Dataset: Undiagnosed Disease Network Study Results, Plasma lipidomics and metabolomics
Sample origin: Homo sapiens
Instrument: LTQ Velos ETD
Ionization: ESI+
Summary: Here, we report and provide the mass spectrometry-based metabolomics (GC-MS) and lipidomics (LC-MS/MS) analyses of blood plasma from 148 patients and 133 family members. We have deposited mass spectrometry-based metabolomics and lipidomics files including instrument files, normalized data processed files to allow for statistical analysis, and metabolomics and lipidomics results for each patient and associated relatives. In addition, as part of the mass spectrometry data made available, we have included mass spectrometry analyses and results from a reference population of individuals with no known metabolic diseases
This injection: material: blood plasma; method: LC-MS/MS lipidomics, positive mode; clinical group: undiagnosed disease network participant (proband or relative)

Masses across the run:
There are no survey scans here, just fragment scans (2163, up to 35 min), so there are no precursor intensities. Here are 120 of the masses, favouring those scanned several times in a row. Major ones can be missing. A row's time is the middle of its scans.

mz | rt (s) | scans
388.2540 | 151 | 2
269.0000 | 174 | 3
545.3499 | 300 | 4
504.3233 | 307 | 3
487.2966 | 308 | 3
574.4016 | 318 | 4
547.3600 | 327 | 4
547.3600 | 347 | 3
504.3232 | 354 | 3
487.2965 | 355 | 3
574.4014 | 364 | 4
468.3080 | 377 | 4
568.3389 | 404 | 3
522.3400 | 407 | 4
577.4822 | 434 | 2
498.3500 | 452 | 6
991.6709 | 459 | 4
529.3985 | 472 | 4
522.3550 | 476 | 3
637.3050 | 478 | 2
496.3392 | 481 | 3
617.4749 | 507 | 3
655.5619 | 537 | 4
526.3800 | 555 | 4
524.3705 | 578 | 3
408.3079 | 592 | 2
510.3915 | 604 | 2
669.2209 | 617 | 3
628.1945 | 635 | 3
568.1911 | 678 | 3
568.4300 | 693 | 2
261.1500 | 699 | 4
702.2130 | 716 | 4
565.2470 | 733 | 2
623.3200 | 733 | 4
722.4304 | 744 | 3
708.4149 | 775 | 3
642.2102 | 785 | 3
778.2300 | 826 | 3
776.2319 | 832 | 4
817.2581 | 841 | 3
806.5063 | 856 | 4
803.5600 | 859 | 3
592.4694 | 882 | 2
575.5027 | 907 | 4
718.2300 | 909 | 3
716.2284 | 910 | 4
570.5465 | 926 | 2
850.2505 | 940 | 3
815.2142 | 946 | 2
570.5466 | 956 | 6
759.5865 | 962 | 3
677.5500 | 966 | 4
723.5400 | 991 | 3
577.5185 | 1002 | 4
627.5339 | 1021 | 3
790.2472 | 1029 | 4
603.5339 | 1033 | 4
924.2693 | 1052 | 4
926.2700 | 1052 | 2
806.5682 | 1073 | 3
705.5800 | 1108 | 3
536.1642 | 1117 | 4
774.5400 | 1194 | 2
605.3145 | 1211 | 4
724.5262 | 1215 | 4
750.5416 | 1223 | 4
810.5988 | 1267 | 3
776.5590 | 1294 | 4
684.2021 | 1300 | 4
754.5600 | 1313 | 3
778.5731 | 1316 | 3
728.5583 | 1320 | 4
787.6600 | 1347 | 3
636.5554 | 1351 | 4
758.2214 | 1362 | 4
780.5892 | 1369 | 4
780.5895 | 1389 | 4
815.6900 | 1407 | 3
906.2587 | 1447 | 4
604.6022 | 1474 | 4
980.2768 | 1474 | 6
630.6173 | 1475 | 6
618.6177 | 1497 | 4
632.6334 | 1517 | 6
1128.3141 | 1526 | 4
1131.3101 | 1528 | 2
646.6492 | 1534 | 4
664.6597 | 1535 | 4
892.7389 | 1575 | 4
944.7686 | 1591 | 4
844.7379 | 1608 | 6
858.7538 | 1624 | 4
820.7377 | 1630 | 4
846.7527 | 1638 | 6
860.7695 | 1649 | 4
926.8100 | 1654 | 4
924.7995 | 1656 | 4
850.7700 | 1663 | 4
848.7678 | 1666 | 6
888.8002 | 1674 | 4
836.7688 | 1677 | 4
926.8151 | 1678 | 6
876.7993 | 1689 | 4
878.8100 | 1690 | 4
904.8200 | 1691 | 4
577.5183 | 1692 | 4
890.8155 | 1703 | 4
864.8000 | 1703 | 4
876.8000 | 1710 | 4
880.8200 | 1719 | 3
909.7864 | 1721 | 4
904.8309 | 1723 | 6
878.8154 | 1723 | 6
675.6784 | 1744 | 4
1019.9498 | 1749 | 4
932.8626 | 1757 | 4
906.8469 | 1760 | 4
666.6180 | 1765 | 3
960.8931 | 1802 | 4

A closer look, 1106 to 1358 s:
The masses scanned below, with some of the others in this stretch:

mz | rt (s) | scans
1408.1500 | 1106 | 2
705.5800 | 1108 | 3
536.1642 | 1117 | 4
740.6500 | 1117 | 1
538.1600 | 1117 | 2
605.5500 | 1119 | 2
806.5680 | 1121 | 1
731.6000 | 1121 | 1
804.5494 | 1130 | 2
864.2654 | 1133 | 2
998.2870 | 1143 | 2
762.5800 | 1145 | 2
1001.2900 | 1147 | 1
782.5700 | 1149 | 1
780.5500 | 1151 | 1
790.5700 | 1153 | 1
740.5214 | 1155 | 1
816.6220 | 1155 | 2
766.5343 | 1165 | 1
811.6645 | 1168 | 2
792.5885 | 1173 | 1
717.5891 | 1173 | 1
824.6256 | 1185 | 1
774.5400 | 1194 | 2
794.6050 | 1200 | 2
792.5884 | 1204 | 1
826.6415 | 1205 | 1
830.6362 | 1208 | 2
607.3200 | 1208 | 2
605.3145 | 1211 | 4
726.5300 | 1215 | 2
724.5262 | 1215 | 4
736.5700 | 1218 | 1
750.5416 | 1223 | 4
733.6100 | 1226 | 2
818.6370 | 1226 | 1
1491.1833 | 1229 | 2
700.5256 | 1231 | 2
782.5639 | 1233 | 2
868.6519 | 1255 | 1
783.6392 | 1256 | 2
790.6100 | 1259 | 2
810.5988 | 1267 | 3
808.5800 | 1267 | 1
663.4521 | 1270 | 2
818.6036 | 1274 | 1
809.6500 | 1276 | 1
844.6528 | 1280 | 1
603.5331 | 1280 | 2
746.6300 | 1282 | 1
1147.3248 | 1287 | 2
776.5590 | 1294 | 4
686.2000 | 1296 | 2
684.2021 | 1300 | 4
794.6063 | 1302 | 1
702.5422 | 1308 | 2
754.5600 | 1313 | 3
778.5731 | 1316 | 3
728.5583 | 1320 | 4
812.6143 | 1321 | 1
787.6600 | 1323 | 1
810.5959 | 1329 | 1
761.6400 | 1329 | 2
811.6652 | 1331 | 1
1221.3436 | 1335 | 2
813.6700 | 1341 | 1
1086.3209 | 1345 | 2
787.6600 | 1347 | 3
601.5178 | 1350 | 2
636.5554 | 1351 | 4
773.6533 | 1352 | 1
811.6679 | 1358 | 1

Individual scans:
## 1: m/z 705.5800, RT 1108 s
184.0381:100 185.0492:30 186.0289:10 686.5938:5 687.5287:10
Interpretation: Tentative composition C40H82O7P+. This scan alone may not settle the call.

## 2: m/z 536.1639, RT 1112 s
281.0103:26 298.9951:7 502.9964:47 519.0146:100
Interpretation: Reads as siloxane background ion. This scan alone may not settle the call. (p = 0.93)

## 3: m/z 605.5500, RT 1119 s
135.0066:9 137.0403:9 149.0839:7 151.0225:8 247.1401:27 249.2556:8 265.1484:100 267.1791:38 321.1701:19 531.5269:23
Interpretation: Composition C39H73O4+; not identified further. This scan alone may not settle the call. Much of the strong signal is not assigned to this ion.

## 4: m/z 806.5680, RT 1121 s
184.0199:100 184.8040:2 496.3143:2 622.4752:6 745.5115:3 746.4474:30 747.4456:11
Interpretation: Tentative composition C46H81NO8P+. This scan alone may not settle the call.

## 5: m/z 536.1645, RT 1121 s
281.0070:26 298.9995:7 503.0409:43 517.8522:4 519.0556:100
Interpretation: Reads as siloxane background ion. This scan alone may not settle the call. (p = 0.93)

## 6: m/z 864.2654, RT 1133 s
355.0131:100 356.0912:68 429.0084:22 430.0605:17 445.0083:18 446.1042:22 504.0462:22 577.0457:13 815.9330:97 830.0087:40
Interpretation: Reads as siloxane background ion. This scan alone may not settle the call. (p = 0.93)

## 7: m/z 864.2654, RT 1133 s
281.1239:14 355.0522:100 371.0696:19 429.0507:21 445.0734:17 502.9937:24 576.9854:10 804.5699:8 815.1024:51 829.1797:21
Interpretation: Reads as siloxane background ion. This scan alone may not settle the call. (p = 0.93)

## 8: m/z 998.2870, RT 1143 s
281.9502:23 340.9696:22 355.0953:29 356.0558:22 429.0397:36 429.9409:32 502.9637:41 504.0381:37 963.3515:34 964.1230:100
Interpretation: Reads as siloxane background ion. This scan alone may not settle the call. (p = 0.93)

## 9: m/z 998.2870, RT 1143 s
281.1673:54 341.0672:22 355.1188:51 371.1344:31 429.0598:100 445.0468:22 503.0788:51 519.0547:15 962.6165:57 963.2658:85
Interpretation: Reads as siloxane background ion. This scan alone may not settle the call. (p = 0.93)

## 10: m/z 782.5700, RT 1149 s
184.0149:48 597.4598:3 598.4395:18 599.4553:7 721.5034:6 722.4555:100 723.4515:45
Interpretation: Tentative composition C44H81NO8P+. This scan alone may not settle the call. Much of the strong signal is not assigned to this ion.

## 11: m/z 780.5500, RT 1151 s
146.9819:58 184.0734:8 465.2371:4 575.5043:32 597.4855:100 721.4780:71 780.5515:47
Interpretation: Likely formula C42H80NO8P ([M+Na]+, ion C42H80NNaO8P+). (p = 0.83). Likely class: Glycerophospholipids.
Fragment ions:
  146.9819 = C2H5NaO4P+
  575.5043 = C37H67O4+
  721.4780 = C39H71NaO8P+ (C3H9N lost)
  780.5515 = precursor

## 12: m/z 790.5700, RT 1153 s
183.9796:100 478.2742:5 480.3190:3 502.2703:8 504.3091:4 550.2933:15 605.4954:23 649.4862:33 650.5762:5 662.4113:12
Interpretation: Tentative composition C46H81NO7P+. This scan alone may not settle the call. (p = 0.54).
Fragment ions:
  504.3091 = C25H47NO7P+
  550.2933 = C29H45NO7P+

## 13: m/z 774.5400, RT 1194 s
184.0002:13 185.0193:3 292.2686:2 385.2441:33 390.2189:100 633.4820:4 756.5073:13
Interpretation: Composition C45H77NO7P+; not identified further. (p = 0.97). Likely class: Glycerophospholipids. This scan alone may not settle the call.
Fragment ions:
  184.0002 = C3H7NO6P+
  390.2189 = C22H33NO3P+
  756.5073 = C45H73O7P+•

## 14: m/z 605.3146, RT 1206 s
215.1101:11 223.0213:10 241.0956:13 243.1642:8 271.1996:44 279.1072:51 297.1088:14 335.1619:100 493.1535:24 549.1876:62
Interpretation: Composition C33H51O6P2+; not identified further. This scan alone may not settle the call.

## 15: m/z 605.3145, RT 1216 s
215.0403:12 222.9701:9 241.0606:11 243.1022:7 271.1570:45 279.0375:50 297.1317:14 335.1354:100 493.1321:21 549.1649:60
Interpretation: Composition C33H51O6P2+; not identified further. This scan alone may not settle the call.

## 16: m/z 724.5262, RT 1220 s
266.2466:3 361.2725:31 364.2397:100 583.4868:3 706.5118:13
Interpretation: Tentative composition C41H75NO7P+. (p = 0.69)

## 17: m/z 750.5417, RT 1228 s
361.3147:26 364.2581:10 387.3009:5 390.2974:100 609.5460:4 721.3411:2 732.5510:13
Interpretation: Tentative composition C43H77NO7P+.

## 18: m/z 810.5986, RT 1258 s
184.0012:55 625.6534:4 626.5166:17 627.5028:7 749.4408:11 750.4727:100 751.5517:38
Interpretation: Tentative composition C46H85NO8P+. Much of the strong signal is not assigned to this ion.

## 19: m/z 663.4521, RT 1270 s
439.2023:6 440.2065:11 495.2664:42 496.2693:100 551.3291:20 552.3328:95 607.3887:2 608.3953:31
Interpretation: [M+H]+ of C42H63O4P, probably Tris(2,4-di-tert-butylphenyl)phosphate, CC(C)(C)c1ccc(OP(=O)(Oc2ccc(C(C)(C)C)cc2C(C)(C)C)Oc2ccc(C(C)(C)C)cc2C(C)(C)C)c(C(C)(C)C)c1.

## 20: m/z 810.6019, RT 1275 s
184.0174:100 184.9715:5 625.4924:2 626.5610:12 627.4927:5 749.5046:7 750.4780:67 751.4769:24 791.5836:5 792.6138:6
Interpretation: Tentative composition C46H85NO8P+.

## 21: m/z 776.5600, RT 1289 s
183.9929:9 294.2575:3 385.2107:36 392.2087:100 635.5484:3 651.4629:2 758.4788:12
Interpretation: Composition C45H79NO7P+; not identified further. This scan alone may not settle the call.

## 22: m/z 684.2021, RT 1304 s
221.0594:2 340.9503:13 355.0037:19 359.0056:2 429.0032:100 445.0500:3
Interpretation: Reads as siloxane background ion. This scan alone may not settle the call. (p = 0.93)

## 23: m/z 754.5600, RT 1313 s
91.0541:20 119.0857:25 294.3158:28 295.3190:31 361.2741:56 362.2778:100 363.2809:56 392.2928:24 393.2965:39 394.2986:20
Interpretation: By mass alone: 119.0857 C9H11+, 91.0541 C7H7+. Possible markers: 91.0541 (benzyl or tropylium).

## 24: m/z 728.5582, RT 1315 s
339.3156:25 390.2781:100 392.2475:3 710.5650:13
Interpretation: Probably PE 36:1, C41H80NO8P, as [M+H-H2O]+. This scan alone may not settle the call. (p = 0.73)

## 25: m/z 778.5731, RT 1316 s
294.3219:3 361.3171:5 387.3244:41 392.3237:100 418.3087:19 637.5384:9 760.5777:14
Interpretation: Tentative composition C45H81NO7P+. This scan alone may not settle the call.

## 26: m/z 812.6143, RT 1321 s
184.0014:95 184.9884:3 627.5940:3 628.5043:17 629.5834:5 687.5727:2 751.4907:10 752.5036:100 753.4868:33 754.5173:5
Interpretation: Tentative composition C46H87NO8P+. Much of the strong signal is not assigned to this ion.

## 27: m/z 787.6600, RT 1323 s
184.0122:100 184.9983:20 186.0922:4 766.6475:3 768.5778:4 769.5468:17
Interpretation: Tentative composition C45H90N2O6P+. The selected precursor is its M+2 isotope peak.

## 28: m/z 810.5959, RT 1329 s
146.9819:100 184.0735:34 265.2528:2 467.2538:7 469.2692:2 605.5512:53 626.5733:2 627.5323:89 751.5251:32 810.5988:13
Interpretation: Tentative composition C44H86NNaO8P+. This scan alone may not settle the call. (p = 0.86).
Fragment ions:
  146.9819 = C2H5NaO4P+
  467.2538 = C23H41NaO6P+
  605.5512 = C39H73O4+
  627.5323 = C39H72NaO4+
  751.5251 = C41H77NaO8P+ (C3H9N lost)
  810.5988 = precursor

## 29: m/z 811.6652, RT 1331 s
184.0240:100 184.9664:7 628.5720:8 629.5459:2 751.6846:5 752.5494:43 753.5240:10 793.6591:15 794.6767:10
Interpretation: Tentative composition C47H92N2O6P+. This scan alone may not settle the call.

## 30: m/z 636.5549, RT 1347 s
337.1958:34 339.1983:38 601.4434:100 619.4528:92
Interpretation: Composition C39H74NO5+; not identified further. This scan alone may not settle the call. Much of the strong signal is not assigned to this ion.

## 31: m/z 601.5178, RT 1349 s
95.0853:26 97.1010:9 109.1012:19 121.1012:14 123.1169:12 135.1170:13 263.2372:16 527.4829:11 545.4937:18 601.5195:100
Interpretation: Tentative composition C39H69O4+. (p = 0.85).
Fragment ions:
  95.0853 = C7H11+
  97.1010 = C7H13+
  109.1012 = C8H13+
  121.1012 = C9H13+
  123.1169 = C9H15+
  135.1170 = C10H15+
  263.2372 = C18H31O+
  527.4829 = C36H63O2+ (C3H6O2 lost)
  545.4937 = C36H65O3+ (C3H4O lost)
  601.5195 = precursor

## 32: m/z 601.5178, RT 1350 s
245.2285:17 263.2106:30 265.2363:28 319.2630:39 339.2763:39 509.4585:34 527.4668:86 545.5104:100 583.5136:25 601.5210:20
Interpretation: Tentative composition C39H69O4+. Much of the strong signal is not assigned to this ion.

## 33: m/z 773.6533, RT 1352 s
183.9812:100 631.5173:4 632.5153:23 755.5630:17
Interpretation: Tentative composition C44H90N2O6P+. This scan alone may not settle the call.

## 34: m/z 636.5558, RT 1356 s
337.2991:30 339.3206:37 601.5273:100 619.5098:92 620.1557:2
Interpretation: Reads as inorganic or metal-containing ion. (p = 0.80)

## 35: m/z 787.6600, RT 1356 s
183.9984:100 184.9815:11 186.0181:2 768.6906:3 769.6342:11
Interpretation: Tentative composition C45H90N2O6P+. The selected precursor is its M+2 isotope peak.

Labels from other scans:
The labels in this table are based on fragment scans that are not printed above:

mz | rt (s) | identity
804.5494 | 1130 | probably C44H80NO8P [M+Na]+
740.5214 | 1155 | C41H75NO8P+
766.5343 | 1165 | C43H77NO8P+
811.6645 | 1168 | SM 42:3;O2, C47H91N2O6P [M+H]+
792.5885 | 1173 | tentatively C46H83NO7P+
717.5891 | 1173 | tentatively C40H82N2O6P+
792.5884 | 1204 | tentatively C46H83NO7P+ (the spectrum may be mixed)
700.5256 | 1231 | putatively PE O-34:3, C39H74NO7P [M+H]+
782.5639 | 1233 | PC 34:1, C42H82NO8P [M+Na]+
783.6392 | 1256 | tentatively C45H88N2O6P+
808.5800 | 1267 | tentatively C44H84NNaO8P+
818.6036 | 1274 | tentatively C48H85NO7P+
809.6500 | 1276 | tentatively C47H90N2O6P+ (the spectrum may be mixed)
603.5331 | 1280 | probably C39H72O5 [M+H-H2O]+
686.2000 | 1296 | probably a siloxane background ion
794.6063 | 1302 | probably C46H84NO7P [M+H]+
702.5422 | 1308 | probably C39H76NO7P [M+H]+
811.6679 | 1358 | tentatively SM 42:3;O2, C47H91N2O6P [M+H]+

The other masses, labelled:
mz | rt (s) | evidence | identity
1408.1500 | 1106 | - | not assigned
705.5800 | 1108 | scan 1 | tentatively C40H82O7P+
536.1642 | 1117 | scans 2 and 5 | probably a siloxane background ion
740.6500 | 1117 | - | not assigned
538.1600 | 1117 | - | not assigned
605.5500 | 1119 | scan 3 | probably C39H73O4+ (the spectrum may be mixed)
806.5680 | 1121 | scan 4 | tentatively C46H81NO8P+
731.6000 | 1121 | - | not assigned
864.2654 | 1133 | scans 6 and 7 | probably a siloxane background ion
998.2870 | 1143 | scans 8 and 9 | probably a siloxane background ion
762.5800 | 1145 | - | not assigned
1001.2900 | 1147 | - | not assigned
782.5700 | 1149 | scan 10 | tentatively C44H81NO8P+ (the spectrum may be mixed)
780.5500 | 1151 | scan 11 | probably C42H80NO8P [M+Na]+
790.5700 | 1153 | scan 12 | tentatively C46H81NO7P+
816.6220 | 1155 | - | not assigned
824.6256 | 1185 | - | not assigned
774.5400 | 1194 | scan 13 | probably C45H77NO7P+
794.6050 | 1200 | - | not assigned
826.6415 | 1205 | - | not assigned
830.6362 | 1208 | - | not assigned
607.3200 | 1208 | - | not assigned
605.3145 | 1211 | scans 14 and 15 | probably C33H51O6P2+
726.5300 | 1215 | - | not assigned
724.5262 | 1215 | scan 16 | tentatively C41H75NO7P+
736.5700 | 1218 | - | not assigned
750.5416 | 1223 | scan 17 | tentatively C43H77NO7P+
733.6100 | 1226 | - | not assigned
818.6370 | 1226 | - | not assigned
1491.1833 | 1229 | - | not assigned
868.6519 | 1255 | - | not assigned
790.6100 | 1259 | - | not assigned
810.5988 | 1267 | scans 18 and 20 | tentatively C46H85NO8P+ (the spectrum may be mixed)
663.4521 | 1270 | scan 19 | likely Tris(2,4-di-tert-butylphenyl)phosphate, C42H63O4P [M+H]+, usually a lab contaminant
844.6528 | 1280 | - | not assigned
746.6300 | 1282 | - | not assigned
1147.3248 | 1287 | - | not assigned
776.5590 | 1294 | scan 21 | probably C45H79NO7P+
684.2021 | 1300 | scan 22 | probably a siloxane background ion
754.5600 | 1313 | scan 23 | not assigned
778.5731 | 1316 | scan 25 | tentatively C45H81NO7P+
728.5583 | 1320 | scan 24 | likely PE 36:1, C41H80NO8P [M+H-H2O]+
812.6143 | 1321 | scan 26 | tentatively C46H87NO8P+ (the spectrum may be mixed)
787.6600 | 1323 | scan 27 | perhaps an isotope peak of C45H90N2O6P+
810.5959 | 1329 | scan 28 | tentatively C44H86NNaO8P+
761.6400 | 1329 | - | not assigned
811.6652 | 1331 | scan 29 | tentatively C47H92N2O6P+
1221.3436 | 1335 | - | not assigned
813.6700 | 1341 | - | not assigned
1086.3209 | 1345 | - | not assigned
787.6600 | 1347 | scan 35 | perhaps an isotope peak of C45H90N2O6P+
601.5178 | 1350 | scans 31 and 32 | tentatively C39H69O4+
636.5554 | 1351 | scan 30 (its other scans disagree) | probably C39H74NO5+ (the spectrum may be mixed)
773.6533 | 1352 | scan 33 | tentatively C44H90N2O6P+